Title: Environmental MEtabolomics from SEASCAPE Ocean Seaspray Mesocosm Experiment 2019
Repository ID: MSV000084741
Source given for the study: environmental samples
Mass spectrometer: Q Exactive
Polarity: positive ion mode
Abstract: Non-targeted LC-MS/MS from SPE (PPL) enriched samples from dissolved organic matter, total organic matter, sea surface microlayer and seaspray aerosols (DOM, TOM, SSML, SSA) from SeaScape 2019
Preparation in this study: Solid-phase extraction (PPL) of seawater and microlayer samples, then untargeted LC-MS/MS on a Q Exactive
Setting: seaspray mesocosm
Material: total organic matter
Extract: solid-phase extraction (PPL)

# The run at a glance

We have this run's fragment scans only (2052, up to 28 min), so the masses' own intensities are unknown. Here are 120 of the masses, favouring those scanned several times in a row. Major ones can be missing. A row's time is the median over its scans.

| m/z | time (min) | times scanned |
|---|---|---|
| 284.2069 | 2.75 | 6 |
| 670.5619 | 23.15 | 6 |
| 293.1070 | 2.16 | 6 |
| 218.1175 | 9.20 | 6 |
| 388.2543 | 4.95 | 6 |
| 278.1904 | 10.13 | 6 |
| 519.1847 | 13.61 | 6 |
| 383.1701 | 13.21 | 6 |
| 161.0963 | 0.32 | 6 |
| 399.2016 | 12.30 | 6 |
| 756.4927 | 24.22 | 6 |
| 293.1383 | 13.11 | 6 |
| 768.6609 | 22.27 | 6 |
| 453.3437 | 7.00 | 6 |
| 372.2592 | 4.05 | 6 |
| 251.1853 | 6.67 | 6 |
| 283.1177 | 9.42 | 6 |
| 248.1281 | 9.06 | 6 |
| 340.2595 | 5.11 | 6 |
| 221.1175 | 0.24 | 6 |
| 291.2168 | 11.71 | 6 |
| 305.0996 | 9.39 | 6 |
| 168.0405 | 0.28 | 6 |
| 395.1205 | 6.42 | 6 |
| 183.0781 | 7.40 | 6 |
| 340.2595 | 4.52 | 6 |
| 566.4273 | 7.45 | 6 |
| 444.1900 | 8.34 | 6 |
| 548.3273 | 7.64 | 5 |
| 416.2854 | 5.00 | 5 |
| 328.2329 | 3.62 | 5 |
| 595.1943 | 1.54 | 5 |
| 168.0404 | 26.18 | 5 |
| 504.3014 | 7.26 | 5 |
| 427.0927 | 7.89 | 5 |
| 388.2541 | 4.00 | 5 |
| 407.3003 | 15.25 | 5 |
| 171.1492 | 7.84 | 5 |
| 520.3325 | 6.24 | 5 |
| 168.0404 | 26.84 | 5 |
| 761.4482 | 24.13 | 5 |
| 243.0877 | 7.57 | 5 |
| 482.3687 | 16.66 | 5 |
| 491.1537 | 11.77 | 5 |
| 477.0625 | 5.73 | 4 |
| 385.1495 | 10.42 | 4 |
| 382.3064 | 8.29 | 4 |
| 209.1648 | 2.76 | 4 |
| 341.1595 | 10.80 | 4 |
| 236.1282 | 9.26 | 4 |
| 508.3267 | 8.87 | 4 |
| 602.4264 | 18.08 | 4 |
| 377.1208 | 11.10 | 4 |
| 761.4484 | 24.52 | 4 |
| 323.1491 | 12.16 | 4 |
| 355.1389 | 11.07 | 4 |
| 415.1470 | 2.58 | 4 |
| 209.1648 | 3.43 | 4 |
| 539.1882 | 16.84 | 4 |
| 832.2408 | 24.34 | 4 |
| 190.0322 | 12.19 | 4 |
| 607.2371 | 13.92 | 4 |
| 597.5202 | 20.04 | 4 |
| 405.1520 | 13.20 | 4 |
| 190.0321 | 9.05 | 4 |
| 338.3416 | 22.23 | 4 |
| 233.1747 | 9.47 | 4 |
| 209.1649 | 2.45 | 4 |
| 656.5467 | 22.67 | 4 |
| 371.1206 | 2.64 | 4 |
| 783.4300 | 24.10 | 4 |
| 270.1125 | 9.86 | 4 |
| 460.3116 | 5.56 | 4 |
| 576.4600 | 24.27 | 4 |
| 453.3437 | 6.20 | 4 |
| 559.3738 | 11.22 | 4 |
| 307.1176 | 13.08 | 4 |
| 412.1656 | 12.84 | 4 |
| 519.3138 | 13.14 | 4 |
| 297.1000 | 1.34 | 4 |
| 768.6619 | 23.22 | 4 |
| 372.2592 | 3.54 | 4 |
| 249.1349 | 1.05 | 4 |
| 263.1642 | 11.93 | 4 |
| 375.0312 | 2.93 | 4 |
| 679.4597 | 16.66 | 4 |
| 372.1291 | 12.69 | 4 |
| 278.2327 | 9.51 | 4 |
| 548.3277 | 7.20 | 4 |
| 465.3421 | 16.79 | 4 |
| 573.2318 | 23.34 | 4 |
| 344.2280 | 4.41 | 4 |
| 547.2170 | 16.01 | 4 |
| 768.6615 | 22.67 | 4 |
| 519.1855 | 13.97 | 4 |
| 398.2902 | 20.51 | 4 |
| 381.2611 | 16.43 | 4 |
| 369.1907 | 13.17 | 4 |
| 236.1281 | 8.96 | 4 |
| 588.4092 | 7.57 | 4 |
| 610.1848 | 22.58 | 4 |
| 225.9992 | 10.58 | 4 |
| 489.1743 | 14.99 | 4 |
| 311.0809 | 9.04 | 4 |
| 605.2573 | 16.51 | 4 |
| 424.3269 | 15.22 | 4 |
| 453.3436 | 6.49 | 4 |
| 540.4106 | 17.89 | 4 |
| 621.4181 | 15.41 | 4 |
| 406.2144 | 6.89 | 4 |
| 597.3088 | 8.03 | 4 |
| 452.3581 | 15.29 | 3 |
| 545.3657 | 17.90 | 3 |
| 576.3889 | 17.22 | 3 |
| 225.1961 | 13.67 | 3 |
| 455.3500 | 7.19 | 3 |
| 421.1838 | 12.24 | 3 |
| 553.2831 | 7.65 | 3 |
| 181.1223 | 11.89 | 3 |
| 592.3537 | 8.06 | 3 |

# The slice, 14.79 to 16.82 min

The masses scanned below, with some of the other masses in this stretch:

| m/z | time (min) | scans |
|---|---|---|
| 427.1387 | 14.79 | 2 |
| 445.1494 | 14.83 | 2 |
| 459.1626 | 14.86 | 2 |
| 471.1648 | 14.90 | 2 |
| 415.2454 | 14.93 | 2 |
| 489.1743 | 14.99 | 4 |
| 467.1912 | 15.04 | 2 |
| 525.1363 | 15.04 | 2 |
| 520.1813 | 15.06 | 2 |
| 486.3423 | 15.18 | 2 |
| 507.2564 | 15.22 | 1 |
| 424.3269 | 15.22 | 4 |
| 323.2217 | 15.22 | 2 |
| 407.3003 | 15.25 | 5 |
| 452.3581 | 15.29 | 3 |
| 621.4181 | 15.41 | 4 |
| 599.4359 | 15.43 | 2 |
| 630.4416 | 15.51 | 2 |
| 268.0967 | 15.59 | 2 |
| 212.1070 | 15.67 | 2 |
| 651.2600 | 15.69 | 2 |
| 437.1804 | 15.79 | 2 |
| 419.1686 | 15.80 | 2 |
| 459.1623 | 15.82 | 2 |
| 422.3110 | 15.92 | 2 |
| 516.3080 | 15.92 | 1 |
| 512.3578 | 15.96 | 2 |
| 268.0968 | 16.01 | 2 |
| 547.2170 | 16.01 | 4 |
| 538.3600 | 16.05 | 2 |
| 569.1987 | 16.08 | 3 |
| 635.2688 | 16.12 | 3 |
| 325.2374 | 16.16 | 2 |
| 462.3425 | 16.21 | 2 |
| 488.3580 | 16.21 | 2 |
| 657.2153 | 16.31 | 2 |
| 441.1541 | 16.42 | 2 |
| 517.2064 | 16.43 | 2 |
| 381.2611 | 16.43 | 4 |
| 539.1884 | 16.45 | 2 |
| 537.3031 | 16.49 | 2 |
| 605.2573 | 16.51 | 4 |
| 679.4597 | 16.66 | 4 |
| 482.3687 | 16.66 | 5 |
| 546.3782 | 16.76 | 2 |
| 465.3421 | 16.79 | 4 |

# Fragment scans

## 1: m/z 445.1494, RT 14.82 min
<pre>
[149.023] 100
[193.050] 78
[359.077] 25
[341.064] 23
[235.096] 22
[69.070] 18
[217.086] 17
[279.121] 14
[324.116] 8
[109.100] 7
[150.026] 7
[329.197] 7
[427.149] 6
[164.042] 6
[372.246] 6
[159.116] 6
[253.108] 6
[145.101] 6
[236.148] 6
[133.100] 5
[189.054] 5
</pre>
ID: C23H25O9+; most likely C23H24O9 as [M+H]+. No structure assigned. Confidence 0.85.
Peaks: 69.070 C5H9+; 109.100 C8H13+; 133.100 C10H13+; 145.101 C11H13+; 149.023 C8H5O3+; 189.054 C11H9O3+; 193.050 C10H9O4+; 217.086 C13H13O3+; 235.096 C13H15O4+; 253.108 C13H17O5+; 359.077 C18H15O8+ loss of C5H10O

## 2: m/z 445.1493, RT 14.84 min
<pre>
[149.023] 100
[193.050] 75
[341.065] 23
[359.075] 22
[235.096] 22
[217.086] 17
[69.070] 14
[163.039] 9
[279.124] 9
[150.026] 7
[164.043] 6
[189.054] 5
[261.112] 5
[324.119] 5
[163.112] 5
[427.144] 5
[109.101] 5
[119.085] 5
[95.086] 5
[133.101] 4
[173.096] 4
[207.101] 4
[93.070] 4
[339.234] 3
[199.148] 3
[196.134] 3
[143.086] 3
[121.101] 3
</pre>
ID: C23H25O9+; most likely C23H24O9 as [M+H]+. No structure assigned. Confidence 0.84.
Peaks: 69.070 C5H9+; 95.086 C7H11+; 109.101 C8H13+; 119.085 C9H11+; 133.101 C10H13+; 149.023 C8H5O3+; 163.039 C9H7O3+; 163.112 C11H15O+; 173.096 C12H13O+; 189.054 C11H9O3+; 193.050 C10H9O4+; 217.086 C13H13O3+; 235.096 C13H15O4+; 261.112 C15H17O4+; 341.065 C18H13O7+; 359.075 C18H15O8+ loss of C5H10O

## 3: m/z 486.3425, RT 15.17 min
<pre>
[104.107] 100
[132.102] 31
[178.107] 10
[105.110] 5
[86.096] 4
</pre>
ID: Ion formula C26H48NO7+; adduct and structure open. Confidence 0.92. Class: Fatty Acyls.
Peaks: 104.107 C5H14NO+; 132.102 C6H14NO2+; 178.107 C7H16NO4+

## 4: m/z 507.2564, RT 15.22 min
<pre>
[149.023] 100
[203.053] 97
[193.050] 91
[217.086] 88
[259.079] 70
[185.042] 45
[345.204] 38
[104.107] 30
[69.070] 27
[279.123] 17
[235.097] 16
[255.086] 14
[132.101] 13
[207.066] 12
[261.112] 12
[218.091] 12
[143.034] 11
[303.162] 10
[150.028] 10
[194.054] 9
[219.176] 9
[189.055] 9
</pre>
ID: Ion formula C25H40NaO9+; adduct and structure open. This ion alone may not settle the call. Confidence 0.90.
Peaks: 69.070 C5H9+; 143.034 C6H7O4+; 149.023 C8H5O3+; 185.042 C6H10NaO5+; 189.055 C11H9O3+; 193.050 C10H9O4+; 203.053 C6H12NaO6+; 207.066 C11H11O4+; 217.086 C13H13O3+; 235.097 C13H15O4+; 255.086 C12H15O6+; 259.079 C9H16NaO7+; 261.112 C15H17O4+; 279.123 C15H19O5+; 345.204 C19H30NaO4+

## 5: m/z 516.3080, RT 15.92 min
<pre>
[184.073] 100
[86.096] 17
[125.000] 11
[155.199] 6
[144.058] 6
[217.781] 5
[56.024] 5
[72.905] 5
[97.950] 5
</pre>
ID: Lipid LPC 18:4 (C26H46NO7P, [M+H]+); chains and positions are not fixed. Confidence 0.91.
Peaks: 86.096 C5H12N+; 125.000 C2H6O4P+; 184.073 C5H15NO4P+

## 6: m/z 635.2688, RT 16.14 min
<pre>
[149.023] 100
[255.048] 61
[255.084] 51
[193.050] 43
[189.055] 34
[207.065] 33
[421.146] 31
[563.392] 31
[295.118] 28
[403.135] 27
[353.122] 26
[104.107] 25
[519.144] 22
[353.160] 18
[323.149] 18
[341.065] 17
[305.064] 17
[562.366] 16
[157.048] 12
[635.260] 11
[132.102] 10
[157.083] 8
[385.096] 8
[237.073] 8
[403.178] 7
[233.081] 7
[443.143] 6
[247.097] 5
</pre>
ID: C32H43O13+; most likely C32H42O13 as [M+H]+. No structure assigned. This ion alone may not settle the call. Confidence 0.88.
Peaks: 149.023 C8H5O3+; 189.055 C11H9O3+; 193.050 C10H9O4+; 207.065 C11H11O4+; 233.081 C13H13O4+; 247.097 C14H15O4+; 295.118 C15H19O6+; 323.149 C17H23O6+; 341.065 C18H13O7+; 353.122 C17H21O8+; 353.160 C18H25O7+

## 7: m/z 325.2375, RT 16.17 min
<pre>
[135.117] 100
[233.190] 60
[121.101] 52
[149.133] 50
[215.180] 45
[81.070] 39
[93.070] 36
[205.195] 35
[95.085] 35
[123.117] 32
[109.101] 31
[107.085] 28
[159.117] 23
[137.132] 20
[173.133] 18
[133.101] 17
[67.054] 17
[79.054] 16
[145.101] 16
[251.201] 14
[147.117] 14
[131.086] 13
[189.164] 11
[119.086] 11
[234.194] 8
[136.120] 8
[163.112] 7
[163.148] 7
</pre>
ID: Likely the lipid MG 16:3 (C19H32O4, [M+H]+). Confidence 0.87.
Peaks: 67.054 C5H7+; 79.054 C6H7+; 81.070 C6H9+; 93.070 C7H9+; 95.085 C7H11+; 107.085 C8H11+; 109.101 C8H13+; 119.086 C9H11+; 121.101 C9H13+; 123.117 C9H15+; 131.086 C10H11+; 133.101 C10H13+; 135.117 C10H15+; 137.132 C10H17+; 145.101 C11H13+; 147.117 C11H15+; 149.133 C11H17+; 159.117 C12H15+; 163.112 C11H15O+; 163.148 C12H19+; 173.133 C13H17+; 189.164 C14H21+; 205.195 C15H25+; 215.180 C16H23+; 233.190 C16H25O+ loss of C3H8O3; 251.201 C16H27O2+ loss of C3H6O2

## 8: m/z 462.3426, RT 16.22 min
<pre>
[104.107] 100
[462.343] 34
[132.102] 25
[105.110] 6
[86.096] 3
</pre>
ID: Tentatively LDGCC 14:0, CCCCCCCCCCCCCC(=O)OCC(O)COC(OCC[N+](C)(C)C)C(=O)[O-] or a related isomer (C24H47NO7, [M+H]+). Confidence 0.63.
Peaks: 104.107 C5H14NO+; 132.102 C6H14NO2+; 462.343 C24H48NO7+ precursor

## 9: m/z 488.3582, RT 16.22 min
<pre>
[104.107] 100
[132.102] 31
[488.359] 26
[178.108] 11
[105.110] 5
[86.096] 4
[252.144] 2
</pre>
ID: [M+H]+ of C26H49NO7; probably CCCCCCC=CCCCCCCCC(=O)OCC(O)COC(OCC[N+](C)(C)C)C(=O)[O-] or a near isomer. Confidence 0.77.
Peaks: 104.107 C5H14NO+; 132.102 C6H14NO2+; 178.108 C7H16NO4+; 488.359 C26H50NO7+ precursor

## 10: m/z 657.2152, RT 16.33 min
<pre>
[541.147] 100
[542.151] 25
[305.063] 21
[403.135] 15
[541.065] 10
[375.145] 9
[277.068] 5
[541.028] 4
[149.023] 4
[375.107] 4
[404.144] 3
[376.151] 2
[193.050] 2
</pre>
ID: C31H38NaO14+; most likely C31H38O14 as [M+Na]+. No structure assigned. This scan alone may not settle the call. Confidence 0.75.
Peaks: 149.023 C8H5O3+; 277.068 C12H14NaO6+; 305.063 C13H14NaO7+; 403.135 C19H24NaO8+

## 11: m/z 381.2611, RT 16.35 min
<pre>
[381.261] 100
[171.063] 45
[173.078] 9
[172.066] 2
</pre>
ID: Best ion formula, uncertain: C20H38NaO5+. Confidence 0.67.
Peaks: 171.063 C6H12NaO4+; 173.078 C6H14NaO4+; 381.261 C20H38NaO5+ precursor

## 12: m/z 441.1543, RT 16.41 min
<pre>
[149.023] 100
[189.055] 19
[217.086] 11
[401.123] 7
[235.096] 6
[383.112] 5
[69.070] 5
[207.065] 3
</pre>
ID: Tentatively pharacine, O=C1OCCCCOC(=O)c2ccc(cc2)C(=O)OCCCCOC(=O)c2ccc1cc2 or a related isomer (C24H24O8, [M+H]+). Confidence 0.51. Class: Benzene and substituted derivatives.
Peaks: 69.070 C5H9+; 149.023 C8H5O3+; 189.055 C11H9O3+; 217.086 C13H13O3+; 235.096 C13H15O4+; 383.112 C21H19O7+ loss of C3H6O; 401.123 C21H21O8+ loss of C3H4

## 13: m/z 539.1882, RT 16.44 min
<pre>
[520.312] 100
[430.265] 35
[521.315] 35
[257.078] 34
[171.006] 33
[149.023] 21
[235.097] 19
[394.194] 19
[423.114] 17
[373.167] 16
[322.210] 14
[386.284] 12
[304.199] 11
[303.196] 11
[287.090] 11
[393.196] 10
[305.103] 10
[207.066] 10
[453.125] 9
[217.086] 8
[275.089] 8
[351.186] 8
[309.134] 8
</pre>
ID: Ion formula C27H32NaO10+; adduct and structure open. This ion alone may not settle the call.

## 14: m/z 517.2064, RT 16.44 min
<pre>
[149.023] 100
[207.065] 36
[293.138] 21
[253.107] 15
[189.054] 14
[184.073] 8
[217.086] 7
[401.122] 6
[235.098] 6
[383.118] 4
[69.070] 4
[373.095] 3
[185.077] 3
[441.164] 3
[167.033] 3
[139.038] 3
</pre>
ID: C27H33O10+; most likely C27H32O10 as [M+H]+. No structure assigned. Confidence 0.84.
Peaks: 149.023 C8H5O3+; 189.054 C11H9O3+; 207.065 C11H11O4+; 217.086 C13H13O3+; 253.107 C13H17O5+; 293.138 C16H21O5+

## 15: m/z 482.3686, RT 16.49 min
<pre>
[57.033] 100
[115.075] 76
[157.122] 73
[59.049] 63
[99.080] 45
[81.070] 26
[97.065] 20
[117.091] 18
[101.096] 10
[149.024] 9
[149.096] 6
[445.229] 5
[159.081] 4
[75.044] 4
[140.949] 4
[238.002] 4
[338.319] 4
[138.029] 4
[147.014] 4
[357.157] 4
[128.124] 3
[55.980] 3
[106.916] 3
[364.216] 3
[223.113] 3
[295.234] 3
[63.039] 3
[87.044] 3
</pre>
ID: C24H52NO8+; most likely C24H48O8 as [M+NH4]+. No structure assigned. Confidence 0.88.
Peaks: 57.033 C3H5O+; 59.049 C3H7O+; 81.070 C6H9+; 97.065 C6H9O+; 99.080 C6H11O+; 101.096 C6H13O+; 115.075 C6H11O2+; 117.091 C6H13O2+; 149.024 C8H5O3+; 149.096 C10H13O+; 157.122 C9H17O2+
Ranked candidates for C24H48O8 [M+NH4]+: C=CCOCC(C)OCC(C)OCC(C)OCC(C)OCC(C)OCC(C)OCC(C)O (in silico): 0.22; not listed: 0.78

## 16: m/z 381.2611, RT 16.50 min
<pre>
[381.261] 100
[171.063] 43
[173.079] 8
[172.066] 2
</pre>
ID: Best ion formula, uncertain: C20H38NaO5+. Confidence 0.67.
Peaks: 171.063 C6H12NaO4+; 173.079 C6H14NaO4+; 381.261 C20H38NaO5+ precursor

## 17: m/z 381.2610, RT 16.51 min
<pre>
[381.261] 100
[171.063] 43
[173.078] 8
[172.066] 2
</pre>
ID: Best ion formula, uncertain: C20H38NaO5+. Confidence 0.67.
Peaks: 171.063 C6H12NaO4+; 173.078 C6H14NaO4+; 381.261 C20H38NaO5+ precursor

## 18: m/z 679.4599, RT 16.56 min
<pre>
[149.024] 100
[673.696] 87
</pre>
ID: Likely PPG (11), CC(O)COC(C)COC(C)COC(C)COC(C)COC(C)COC(C)COC(C)COC(C)COC(C)COC(C)CO (C33H68O12, [M+Na]+). This ion alone may not settle the call. Confidence 0.77.
Peaks: 149.024 C8H5O3+

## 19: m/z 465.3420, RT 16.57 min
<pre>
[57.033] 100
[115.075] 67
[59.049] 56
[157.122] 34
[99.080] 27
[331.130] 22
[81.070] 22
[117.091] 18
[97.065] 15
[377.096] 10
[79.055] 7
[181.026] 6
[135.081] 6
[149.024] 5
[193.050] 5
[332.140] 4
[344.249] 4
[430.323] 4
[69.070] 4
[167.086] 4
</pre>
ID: C24H49O8+; most likely C24H48O8 as [M+H]+. No structure assigned. Confidence 0.87.
Peaks: 57.033 C3H5O+; 59.049 C3H7O+; 79.055 C6H7+; 81.070 C6H9+; 97.065 C6H9O+; 99.080 C6H11O+; 115.075 C6H11O2+; 117.091 C6H13O2+; 135.081 C9H11O+; 149.024 C8H5O3+; 157.122 C9H17O2+
Ranked candidates: C=CCOCC(C)OCC(C)OCC(C)OCC(C)OCC(C)OCC(C)OCC(C)O as [M+H]+ (in silico): 0.16; PPG (8), CC(O)COC(C)COC(C)COC(C)COC(C)COC(C)COC(C)COC(C)CO as [M+H-H2O]+: 0.10; not listed: 0.74

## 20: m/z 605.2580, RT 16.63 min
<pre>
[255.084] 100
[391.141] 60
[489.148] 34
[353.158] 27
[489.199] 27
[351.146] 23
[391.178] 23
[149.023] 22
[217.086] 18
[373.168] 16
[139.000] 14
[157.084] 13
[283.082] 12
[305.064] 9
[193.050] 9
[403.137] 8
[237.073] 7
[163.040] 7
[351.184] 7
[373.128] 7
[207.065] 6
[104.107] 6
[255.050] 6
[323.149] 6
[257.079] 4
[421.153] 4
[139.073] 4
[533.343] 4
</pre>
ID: Best ion formula, uncertain: C31H41O12+. This scan alone may not settle the call.

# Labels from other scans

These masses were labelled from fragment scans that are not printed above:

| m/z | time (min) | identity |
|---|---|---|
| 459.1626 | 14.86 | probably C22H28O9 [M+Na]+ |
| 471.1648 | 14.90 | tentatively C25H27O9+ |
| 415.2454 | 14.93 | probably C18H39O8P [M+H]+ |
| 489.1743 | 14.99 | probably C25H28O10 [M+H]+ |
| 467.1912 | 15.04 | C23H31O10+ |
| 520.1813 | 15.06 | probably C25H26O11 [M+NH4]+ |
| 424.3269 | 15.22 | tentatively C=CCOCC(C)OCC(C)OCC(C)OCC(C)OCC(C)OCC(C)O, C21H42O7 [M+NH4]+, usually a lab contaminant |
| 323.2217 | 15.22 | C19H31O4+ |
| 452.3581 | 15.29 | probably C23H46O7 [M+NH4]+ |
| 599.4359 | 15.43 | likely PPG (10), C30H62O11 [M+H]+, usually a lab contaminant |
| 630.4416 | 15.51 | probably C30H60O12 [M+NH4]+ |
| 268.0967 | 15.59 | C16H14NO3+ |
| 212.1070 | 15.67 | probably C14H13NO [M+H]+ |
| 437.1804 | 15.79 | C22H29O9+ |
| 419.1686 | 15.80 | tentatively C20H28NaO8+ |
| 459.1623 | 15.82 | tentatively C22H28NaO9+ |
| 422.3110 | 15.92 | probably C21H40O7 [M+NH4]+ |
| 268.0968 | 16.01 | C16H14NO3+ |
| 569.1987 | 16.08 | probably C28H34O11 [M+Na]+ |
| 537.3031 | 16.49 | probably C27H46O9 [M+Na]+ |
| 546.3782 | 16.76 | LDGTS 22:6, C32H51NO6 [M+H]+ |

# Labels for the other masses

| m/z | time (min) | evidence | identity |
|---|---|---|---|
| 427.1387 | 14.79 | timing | probably [M+H-H2O]+ of the molecule that gives 445.1494 (C23H24O9) |
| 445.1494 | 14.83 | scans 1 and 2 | probably C23H24O9 [M+H]+ |
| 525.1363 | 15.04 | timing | probably [M+Na]+ of the molecule that gives 520.1813 (C25H26O11) |
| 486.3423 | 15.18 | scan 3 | C26H48NO7+ |
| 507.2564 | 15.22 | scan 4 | probably C25H40NaO9+ |
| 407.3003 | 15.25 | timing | probably [M+H]+ of the molecule that gives 424.3269 (tentatively C=CCOCC(C)OCC(C)OCC(C)OCC(C)OCC(C)OCC(C)O), usually a lab contaminant |
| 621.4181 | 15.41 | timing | probably [M+Na]+ of the molecule that gives 599.4359 (likely PPG (10)), usually a lab contaminant |
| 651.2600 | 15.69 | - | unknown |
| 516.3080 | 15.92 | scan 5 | LPC 18:4, C26H46NO7P [M+H]+ |
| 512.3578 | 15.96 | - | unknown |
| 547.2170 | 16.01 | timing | probably [M+H]+ of the molecule that gives 569.1987 (C28H34O11) |
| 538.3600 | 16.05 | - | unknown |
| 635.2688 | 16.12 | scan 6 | probably C32H42O13 [M+H]+ |
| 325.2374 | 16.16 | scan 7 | likely MG 16:3, C19H32O4 [M+H]+ |
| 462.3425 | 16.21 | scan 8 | tentatively LDGCC 14:0 or an isomer, C24H47NO7 [M+H]+ |
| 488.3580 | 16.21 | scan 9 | likely CCCCCCC=CCCCCCCCC(=O)OCC(O)COC(OCC[N+](C)(C)C)C(=O)[O-] or an isomer, C26H49NO7 [M+H]+ |
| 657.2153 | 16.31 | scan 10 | probably C31H38O14 [M+Na]+ |
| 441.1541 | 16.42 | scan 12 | tentatively pharacine or an isomer, C24H24O8 [M+H]+, usually a lab contaminant |
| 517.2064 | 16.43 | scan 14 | probably C27H32O10 [M+H]+ |
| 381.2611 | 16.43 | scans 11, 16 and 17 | tentatively C20H38NaO5+ |
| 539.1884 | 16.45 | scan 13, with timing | probably [M+Na]+ of the molecule that gives 517.2064 (C27H32O10) |
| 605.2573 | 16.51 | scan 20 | tentatively C31H41O12+ |
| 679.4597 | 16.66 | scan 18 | likely PPG (11), C33H68O12 [M+Na]+, usually a lab contaminant |
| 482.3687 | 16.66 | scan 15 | probably C24H48O8 [M+NH4]+ |
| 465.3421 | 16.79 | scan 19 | probably C24H48O8 [M+H]+ |

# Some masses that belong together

- At 14.83 min, 2 masses probably come from one molecule, C23H24O9: 445.1494 [M+H]+ and 427.1387 [M+H-H2O]+.
- At 15.06 min, 2 masses probably come from one molecule, C25H26O11: 520.1813 [M+NH4]+ and 525.1363 [M+Na]+.
- At 15.22 min, 2 masses probably come from one molecule, tentatively C=CCOCC(C)OCC(C)OCC(C)OCC(C)OCC(C)OCC(C)O (C21H42O7), usually a lab contaminant: 424.3269 [M+NH4]+ and 407.3003 [M+H]+.
- At 15.43 min, 2 masses probably come from one molecule, likely PPG (10) (C30H62O11), usually a lab contaminant: 599.4359 [M+H]+ and 621.4181 [M+Na]+.
- At 16.08 min, 2 masses probably come from one molecule, C28H34O11: 569.1987 [M+Na]+ and 547.2170 [M+H]+.
- At 16.43 min, 2 masses probably come from one molecule, C27H32O10: 517.2064 [M+H]+ and 539.1884 [M+Na]+.